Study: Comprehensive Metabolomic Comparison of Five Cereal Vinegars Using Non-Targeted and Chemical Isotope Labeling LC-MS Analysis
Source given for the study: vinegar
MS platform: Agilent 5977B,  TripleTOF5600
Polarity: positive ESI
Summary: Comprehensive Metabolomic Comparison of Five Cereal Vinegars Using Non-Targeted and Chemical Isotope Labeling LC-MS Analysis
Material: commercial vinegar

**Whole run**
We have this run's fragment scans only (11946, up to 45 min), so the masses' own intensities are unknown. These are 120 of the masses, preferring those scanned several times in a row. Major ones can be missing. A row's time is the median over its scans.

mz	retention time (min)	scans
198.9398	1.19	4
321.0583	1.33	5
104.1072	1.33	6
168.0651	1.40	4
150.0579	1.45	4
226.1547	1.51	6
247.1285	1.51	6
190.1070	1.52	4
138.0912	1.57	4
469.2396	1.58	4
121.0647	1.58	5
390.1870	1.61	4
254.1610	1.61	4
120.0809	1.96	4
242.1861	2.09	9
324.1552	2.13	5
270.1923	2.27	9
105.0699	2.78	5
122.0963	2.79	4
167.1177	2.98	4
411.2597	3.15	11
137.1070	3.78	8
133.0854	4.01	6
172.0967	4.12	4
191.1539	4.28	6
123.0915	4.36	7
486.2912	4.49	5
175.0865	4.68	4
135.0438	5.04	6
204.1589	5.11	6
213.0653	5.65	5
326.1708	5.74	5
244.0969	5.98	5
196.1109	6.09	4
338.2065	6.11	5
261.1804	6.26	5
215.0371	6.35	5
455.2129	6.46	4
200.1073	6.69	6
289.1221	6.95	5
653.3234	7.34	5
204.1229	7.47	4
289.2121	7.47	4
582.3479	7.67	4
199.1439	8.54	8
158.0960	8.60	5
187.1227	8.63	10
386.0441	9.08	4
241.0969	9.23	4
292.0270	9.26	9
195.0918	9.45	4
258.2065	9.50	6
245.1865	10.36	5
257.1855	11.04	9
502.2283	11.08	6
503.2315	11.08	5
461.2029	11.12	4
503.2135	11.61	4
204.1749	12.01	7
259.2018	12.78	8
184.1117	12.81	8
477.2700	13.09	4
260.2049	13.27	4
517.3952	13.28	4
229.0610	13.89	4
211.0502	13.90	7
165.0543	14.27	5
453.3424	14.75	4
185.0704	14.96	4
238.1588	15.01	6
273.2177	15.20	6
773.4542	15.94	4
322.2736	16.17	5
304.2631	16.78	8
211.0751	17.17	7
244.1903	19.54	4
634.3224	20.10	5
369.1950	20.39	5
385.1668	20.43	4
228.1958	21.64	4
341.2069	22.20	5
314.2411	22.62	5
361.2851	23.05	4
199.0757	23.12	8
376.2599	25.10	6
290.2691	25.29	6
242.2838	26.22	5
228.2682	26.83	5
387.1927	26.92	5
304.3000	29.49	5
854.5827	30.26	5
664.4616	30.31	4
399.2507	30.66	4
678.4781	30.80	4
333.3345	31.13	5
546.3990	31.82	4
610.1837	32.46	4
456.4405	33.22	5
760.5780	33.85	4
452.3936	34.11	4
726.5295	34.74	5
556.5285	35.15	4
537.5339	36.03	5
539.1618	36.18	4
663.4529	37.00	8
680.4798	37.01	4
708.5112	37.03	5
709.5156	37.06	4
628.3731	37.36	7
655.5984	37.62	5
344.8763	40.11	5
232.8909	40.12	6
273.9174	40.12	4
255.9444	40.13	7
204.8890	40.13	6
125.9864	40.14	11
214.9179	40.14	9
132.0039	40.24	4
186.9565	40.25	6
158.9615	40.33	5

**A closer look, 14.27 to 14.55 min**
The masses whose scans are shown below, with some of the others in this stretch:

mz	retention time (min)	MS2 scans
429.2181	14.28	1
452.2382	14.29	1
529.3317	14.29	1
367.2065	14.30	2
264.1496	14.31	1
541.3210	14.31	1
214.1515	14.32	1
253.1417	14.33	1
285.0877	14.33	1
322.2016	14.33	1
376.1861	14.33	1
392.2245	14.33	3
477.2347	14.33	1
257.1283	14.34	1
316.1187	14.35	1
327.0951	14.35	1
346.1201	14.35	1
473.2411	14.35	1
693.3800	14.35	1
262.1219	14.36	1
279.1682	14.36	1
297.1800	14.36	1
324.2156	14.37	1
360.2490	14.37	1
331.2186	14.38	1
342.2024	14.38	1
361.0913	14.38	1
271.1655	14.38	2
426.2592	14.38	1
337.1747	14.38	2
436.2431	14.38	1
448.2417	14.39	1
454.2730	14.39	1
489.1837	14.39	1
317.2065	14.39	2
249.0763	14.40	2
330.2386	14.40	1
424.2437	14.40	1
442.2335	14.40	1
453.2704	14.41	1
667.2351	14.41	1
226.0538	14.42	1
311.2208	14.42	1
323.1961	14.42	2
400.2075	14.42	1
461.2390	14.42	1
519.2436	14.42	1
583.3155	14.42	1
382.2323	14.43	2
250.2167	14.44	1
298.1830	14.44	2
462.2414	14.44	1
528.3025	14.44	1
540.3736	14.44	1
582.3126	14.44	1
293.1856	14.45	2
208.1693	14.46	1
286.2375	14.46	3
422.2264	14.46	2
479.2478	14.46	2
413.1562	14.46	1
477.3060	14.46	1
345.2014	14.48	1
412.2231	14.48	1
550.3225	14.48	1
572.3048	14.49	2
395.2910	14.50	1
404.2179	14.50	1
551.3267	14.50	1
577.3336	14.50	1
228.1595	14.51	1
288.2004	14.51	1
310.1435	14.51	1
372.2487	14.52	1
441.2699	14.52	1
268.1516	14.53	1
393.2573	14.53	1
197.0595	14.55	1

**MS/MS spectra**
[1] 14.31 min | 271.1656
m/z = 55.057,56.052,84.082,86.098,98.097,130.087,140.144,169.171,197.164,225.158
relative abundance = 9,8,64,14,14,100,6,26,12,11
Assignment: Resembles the [M+H]+ spectrum of 1-acetylpiperidine-2-carboxylic acid (CC(=O)N1CCCCC1C(=O)O, m/z 172.0968); the precursor differs by +C5H9NO. That gives C13H22N2O4 ([M+H]+). The scaffold is a hypothesis.
Fragment ions:
  130.087 C6H12NO2+
  84.082 C5H10N+

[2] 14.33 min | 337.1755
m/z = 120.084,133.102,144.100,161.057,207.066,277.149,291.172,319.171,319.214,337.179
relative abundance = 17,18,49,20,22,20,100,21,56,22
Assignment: Precursor loses CH2O2 to 291.172. By mass alone: 133.102 C10H13+.

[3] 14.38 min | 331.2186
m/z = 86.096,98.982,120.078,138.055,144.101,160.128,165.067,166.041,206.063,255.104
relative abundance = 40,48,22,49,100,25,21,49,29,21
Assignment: By mass alone: 86.096 C5H12N+.

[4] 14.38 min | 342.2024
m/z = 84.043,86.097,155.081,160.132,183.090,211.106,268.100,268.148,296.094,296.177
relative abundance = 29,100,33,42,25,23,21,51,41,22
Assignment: Ion formula probably C16H28N3O5+. The call may need more than this one scan.

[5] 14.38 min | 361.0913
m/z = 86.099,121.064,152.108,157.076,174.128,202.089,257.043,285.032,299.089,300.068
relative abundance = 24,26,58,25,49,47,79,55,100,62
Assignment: By mass alone: 152.108 C9H14NO+.

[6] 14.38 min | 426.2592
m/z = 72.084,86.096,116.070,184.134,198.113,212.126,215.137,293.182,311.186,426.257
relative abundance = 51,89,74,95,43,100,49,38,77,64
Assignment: By mass alone: 86.096 C5H12N+. Possible markers: 86.096 (leucine or isoleucine immonium).

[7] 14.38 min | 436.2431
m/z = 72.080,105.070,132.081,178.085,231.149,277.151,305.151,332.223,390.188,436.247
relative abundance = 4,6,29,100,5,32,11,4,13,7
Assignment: By mass alone: 132.081 C9H10N+, 105.070 C8H9+.

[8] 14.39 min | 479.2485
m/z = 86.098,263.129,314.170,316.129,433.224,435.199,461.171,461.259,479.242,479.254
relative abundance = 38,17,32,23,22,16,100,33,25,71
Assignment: Ion formula probably C23H35N4O7+. This ion alone may not settle the call. Estimated probability 0.68.
Fragment ions:
  479.254 precursor
  435.199 C21H29N3O7+•
  433.224 C22H31N3O6+•
  316.129 C16H18N3O4+
  314.170 C14H24N3O5+
  86.098 C5H12N+

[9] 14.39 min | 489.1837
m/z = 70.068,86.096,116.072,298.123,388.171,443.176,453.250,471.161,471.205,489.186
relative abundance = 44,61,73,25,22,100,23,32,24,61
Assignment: By mass alone: 86.096 C5H12N+. Possible markers: 86.096 (leucine or isoleucine immonium).

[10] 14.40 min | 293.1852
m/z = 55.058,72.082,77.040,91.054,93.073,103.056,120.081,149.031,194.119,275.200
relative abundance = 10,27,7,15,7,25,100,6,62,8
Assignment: [M+H]+ of C16H24N2O3; probably CCOC(=O)C(Cc1ccccc1)NC(=O)C(N)C(C)C or a near isomer. Estimated probability 0.73.
Fragment ions:
  194.119 C11H16NO2+
  120.081 C8H10N+
  91.054 C7H7+
  72.082 C4H10N+

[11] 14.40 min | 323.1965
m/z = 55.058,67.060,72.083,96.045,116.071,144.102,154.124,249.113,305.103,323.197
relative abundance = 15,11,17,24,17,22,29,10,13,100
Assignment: C17H27N2O4+; most likely C17H26N2O4 as [M+H]+. No structure assigned. Estimated probability 0.81.
Fragment ions:
  323.197 precursor
  249.113 C14H17O4+
  154.124 C9H16NO+
  144.102 C7H14NO2+
  116.071 C5H10NO2+
  96.045 C5H6NO+

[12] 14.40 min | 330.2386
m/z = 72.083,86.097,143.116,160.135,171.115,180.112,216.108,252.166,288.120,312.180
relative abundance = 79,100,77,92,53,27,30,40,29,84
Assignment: C16H32N3O4+; most likely C16H31N3O4 as [M+H]+. No structure assigned.

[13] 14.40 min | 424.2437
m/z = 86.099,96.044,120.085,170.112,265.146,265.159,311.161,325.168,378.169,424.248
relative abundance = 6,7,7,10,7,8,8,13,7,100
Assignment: Not annotated.

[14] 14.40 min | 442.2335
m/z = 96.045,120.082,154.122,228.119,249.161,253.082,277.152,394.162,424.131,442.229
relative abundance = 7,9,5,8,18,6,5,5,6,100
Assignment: By mass alone: 120.082 C8H10N+, 96.045 C5H6NO+. Possible markers: 120.082 (phenylalanine immonium).

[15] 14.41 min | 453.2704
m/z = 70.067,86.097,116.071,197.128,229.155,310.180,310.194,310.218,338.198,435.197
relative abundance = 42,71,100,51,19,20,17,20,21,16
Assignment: Ion formula probably C22H37N4O6+. Estimated probability 0.59.
Fragment ions:
  338.198 C18H28NO5+
  310.218 C21H28NO+
  310.180 C20H24NO2+
  229.155 C11H21N2O3+
  197.128 C10H17N2O2+
  116.071 C5H10NO2+
  86.097 C5H12N+

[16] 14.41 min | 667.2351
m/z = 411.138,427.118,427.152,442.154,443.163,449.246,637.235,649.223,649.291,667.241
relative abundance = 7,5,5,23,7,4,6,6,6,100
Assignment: Candidate ion formulas, none certain: C30H39N2O15+ 0.17.

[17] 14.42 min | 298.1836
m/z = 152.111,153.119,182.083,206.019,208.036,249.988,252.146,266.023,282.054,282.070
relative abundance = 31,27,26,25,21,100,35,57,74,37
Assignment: Unknown.

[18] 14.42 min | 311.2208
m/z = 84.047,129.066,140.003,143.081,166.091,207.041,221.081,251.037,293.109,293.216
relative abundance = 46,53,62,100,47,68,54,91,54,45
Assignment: Unknown.

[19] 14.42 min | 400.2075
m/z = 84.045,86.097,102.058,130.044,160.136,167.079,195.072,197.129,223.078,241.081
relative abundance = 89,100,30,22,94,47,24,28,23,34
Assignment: Precursor loses C8H13NO5 to 197.129. By mass alone: 86.097 C5H12N+, 84.045 C4H6NO+. Possible markers: 86.097 (leucine or isoleucine immonium), 84.045 (glutamate or glutamine fragment).

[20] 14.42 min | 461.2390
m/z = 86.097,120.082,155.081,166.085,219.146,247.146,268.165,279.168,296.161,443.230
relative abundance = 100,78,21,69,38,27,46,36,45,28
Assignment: Ion formula probably C23H33N4O6+. Estimated probability 0.80.
Fragment ions:
  443.230 C23H31N4O5+
  296.161 C14H22N3O4+
  279.168 C10H23N4O5+
  268.165 C13H22N3O3+
  247.146 C14H19N2O2+
  219.146 C8H19N4O3+
  155.081 C7H11N2O2+
  120.082 C8H10N+
  86.097 C5H12N+

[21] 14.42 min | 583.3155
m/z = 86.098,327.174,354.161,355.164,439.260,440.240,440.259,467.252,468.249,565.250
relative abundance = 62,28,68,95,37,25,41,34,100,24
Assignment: C27H44N5O9+; most likely C27H43N5O9 as [M+H]+. No structure assigned. What was isolated is the M+1 isotope of that ion. Estimated probability 0.76.

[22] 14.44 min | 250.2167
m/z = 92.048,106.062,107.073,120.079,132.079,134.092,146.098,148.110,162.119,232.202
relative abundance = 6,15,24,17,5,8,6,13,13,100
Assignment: Unassigned.

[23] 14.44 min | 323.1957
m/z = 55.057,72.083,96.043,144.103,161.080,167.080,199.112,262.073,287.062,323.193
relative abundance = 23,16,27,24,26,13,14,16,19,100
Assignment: By mass alone: 144.103 C7H14NO2+.

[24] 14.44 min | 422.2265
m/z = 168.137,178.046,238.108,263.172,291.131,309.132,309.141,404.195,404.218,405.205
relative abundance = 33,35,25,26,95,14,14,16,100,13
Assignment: Ion formula probably C19H33N3NaO6+. Estimated probability 0.54.
Fragment ions:
  404.218 C19H31N3NaO5+
  309.141 C13H22N2NaO5+
  291.131 C13H20N2NaO4+
  263.172 C13H24N2NaO2+
  238.108 C12H16NO4+
  178.046 C4H8N3O5+
  168.137 C8H19NNaO+

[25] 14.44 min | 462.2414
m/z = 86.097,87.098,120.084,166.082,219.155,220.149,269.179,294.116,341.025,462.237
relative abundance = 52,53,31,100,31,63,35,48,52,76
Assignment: Ion formula probably C23H33N4O6+. What was isolated is the M+1 isotope of that ion.

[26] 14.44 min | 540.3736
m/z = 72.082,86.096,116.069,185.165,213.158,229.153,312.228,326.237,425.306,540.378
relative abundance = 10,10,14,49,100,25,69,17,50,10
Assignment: C27H50N5O6+; most likely C27H49N5O6 as [M+H]+. No structure assigned. Estimated probability 0.94.
Fragment ions:
  540.378 precursor
  425.306 C26H39N3O2+•
  312.228 C16H30N3O3+
  185.165 C10H21N2O+
  86.096 C5H12N+

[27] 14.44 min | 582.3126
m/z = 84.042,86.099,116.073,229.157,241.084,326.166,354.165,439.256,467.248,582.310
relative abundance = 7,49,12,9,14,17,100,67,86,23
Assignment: C27H44N5O9+; most likely C27H43N5O9 as [M+H]+. No structure assigned. Estimated probability 0.87. Likely class: Polypeptides.
Fragment ions:
  582.310 precursor
  467.248 C22H35N4O7+
  439.256 C21H35N4O6+
  326.166 C10H24N5O7+
  241.084 C10H13N2O5+

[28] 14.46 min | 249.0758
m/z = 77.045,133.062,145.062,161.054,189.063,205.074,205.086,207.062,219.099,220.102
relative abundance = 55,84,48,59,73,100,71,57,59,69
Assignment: Ion formula probably C13H13O5+. Some main peaks are unassigned, so the spectrum may be mixed.

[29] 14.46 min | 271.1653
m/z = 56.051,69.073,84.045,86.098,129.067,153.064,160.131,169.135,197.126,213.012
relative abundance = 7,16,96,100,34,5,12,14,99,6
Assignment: C13H23N2O4+; most likely C13H22N2O4 as [M+H]+. No structure assigned. This scan alone may not settle the call. Estimated probability 0.90.
Fragment ions:
  129.067 C5H9N2O2+
  86.098 C5H12N+
  84.045 C4H6NO+

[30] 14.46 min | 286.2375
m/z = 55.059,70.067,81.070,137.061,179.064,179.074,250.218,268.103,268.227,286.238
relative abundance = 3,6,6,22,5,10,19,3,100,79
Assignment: C16H32NO3+; most likely C16H31NO3 as [M+H]+. No structure assigned. This scan alone may not settle the call. Estimated probability 0.89.
Fragment ions:
  286.238 precursor
  268.227 C16H30NO2+
  250.218 C16H28NO+
  137.061 C8H9O2+
  81.070 C6H9+
Possible structures for C16H31NO3 [M+H]+ (probability):
  0.13 CC1NC(CCCCCCCCCC(=O)O)CCC1O (in silico)
  0.87 other

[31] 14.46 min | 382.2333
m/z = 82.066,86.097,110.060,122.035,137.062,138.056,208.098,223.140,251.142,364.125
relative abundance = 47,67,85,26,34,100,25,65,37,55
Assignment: Candidate ion formulas, none certain: C19H32N3O5+ 0.10. By mass alone: 86.097 C5H12N+, 82.066 C5H8N+. Possible markers: 86.097 (leucine or isoleucine immonium).

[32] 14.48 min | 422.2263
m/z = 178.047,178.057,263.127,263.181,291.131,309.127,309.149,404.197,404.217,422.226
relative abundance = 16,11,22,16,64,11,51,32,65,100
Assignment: Ion formula probably C19H33N3NaO6+. Estimated probability 0.56.
Fragment ions:
  422.226 precursor
  404.217 C19H31N3NaO5+
  291.131 C13H20N2NaO4+

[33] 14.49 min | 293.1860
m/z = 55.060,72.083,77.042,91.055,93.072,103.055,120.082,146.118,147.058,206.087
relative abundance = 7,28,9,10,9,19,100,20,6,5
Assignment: C16H25N2O3+; most likely C16H24N2O3 as [M+H]+. No structure assigned. Estimated probability 0.97.
Fragment ions:
  146.118 C7H16NO2+
  120.082 C8H10N+
  103.055 C8H7+
  91.055 C7H7+
Possible structures for C16H24N2O3 [M+H]+ (probability):
  0.14 CCOC(=O)C(NC(=O)C(N)Cc1ccccc1)C(C)C (in silico)
  0.86 other

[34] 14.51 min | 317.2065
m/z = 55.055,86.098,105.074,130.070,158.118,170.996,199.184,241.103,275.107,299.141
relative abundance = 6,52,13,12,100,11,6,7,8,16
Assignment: By mass alone: 86.098 C5H12N+, 55.055 C4H7+. Possible markers: 86.098 (leucine or isoleucine immonium).

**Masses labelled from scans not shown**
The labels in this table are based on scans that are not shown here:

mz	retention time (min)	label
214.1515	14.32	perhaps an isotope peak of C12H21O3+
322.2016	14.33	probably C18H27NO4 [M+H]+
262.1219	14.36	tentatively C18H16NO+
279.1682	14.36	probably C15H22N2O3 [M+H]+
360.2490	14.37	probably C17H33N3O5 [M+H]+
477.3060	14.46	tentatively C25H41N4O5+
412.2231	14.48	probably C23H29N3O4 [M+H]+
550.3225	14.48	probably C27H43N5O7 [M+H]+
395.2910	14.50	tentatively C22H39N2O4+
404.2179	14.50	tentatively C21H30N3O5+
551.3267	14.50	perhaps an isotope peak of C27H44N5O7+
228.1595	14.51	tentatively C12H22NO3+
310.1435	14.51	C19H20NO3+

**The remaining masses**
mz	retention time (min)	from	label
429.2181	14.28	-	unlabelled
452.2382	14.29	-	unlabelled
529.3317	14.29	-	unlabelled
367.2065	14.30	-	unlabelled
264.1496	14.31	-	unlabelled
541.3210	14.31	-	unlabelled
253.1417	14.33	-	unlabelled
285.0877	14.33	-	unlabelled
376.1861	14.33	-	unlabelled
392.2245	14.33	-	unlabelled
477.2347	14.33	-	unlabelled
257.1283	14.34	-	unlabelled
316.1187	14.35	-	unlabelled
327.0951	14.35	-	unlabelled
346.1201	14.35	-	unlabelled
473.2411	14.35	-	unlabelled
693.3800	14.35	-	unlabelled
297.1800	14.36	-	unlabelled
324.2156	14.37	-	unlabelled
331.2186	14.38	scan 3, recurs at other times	unlabelled (perhaps background, or a peak's tail)
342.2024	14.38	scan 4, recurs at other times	tentatively C16H28N3O5+ (perhaps background, or a peak's tail)
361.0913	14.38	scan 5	unlabelled
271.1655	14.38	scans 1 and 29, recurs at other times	probably C13H22N2O4 [M+H]+ (perhaps background, or a peak's tail)
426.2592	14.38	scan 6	unlabelled
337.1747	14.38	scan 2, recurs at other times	unlabelled (perhaps background, or a peak's tail)
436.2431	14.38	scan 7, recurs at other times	unlabelled (perhaps background, or a peak's tail)
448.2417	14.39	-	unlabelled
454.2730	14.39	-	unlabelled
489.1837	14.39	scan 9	unlabelled
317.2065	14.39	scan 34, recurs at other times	unlabelled (perhaps background, or a peak's tail)
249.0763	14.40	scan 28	tentatively C13H13O5+ (the spectrum may be mixed)
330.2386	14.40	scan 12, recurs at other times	probably C16H31N3O4 [M+H]+ (perhaps background, or a peak's tail)
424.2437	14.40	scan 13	unlabelled
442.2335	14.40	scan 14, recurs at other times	unlabelled (perhaps background, or a peak's tail)
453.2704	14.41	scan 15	tentatively C22H37N4O6+
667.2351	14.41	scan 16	unlabelled
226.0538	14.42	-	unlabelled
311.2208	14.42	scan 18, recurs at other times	unlabelled (perhaps background, or a peak's tail)
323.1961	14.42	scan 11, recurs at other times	probably C17H26N2O4 [M+H]+ (perhaps background, or a peak's tail)
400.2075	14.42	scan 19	unlabelled
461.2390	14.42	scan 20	tentatively C23H33N4O6+
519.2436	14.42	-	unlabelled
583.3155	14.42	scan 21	perhaps an isotope peak of C27H44N5O9+
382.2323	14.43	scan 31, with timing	probably [M+Na]+ of the molecule that gives 360.2490 (C17H33N3O5)
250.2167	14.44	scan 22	unlabelled
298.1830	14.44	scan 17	unlabelled
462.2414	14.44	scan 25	perhaps an isotope peak of C23H33N4O6+
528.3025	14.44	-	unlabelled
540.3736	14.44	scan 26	probably C27H49N5O6 [M+H]+
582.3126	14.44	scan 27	probably C27H43N5O9 [M+H]+
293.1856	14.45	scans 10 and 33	likely CCOC(=O)C(Cc1ccccc1)NC(=O)C(N)C(C)C or an isomer, C16H24N2O3 [M+H]+
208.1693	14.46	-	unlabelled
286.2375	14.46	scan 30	probably C16H31NO3 [M+H]+
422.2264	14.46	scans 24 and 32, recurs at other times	tentatively C19H33N3NaO6+ (perhaps background, or a peak's tail)
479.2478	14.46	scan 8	tentatively C23H35N4O7+
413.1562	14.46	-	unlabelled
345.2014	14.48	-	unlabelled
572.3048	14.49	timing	probably [M+Na]+ of the molecule that gives 550.3225 (C27H43N5O7)
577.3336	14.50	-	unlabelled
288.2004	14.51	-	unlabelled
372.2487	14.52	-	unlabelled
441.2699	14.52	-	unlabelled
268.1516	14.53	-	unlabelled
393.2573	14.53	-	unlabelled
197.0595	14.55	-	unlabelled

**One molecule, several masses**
- At 14.37 min, 2 masses probably come from one molecule, C17H33N3O5: 360.2490 [M+H]+ and 382.2323 [M+Na]+.
- At 14.48 min, 2 masses probably come from one molecule, C27H43N5O7: 550.3225 [M+H]+ and 572.3048 [M+Na]+.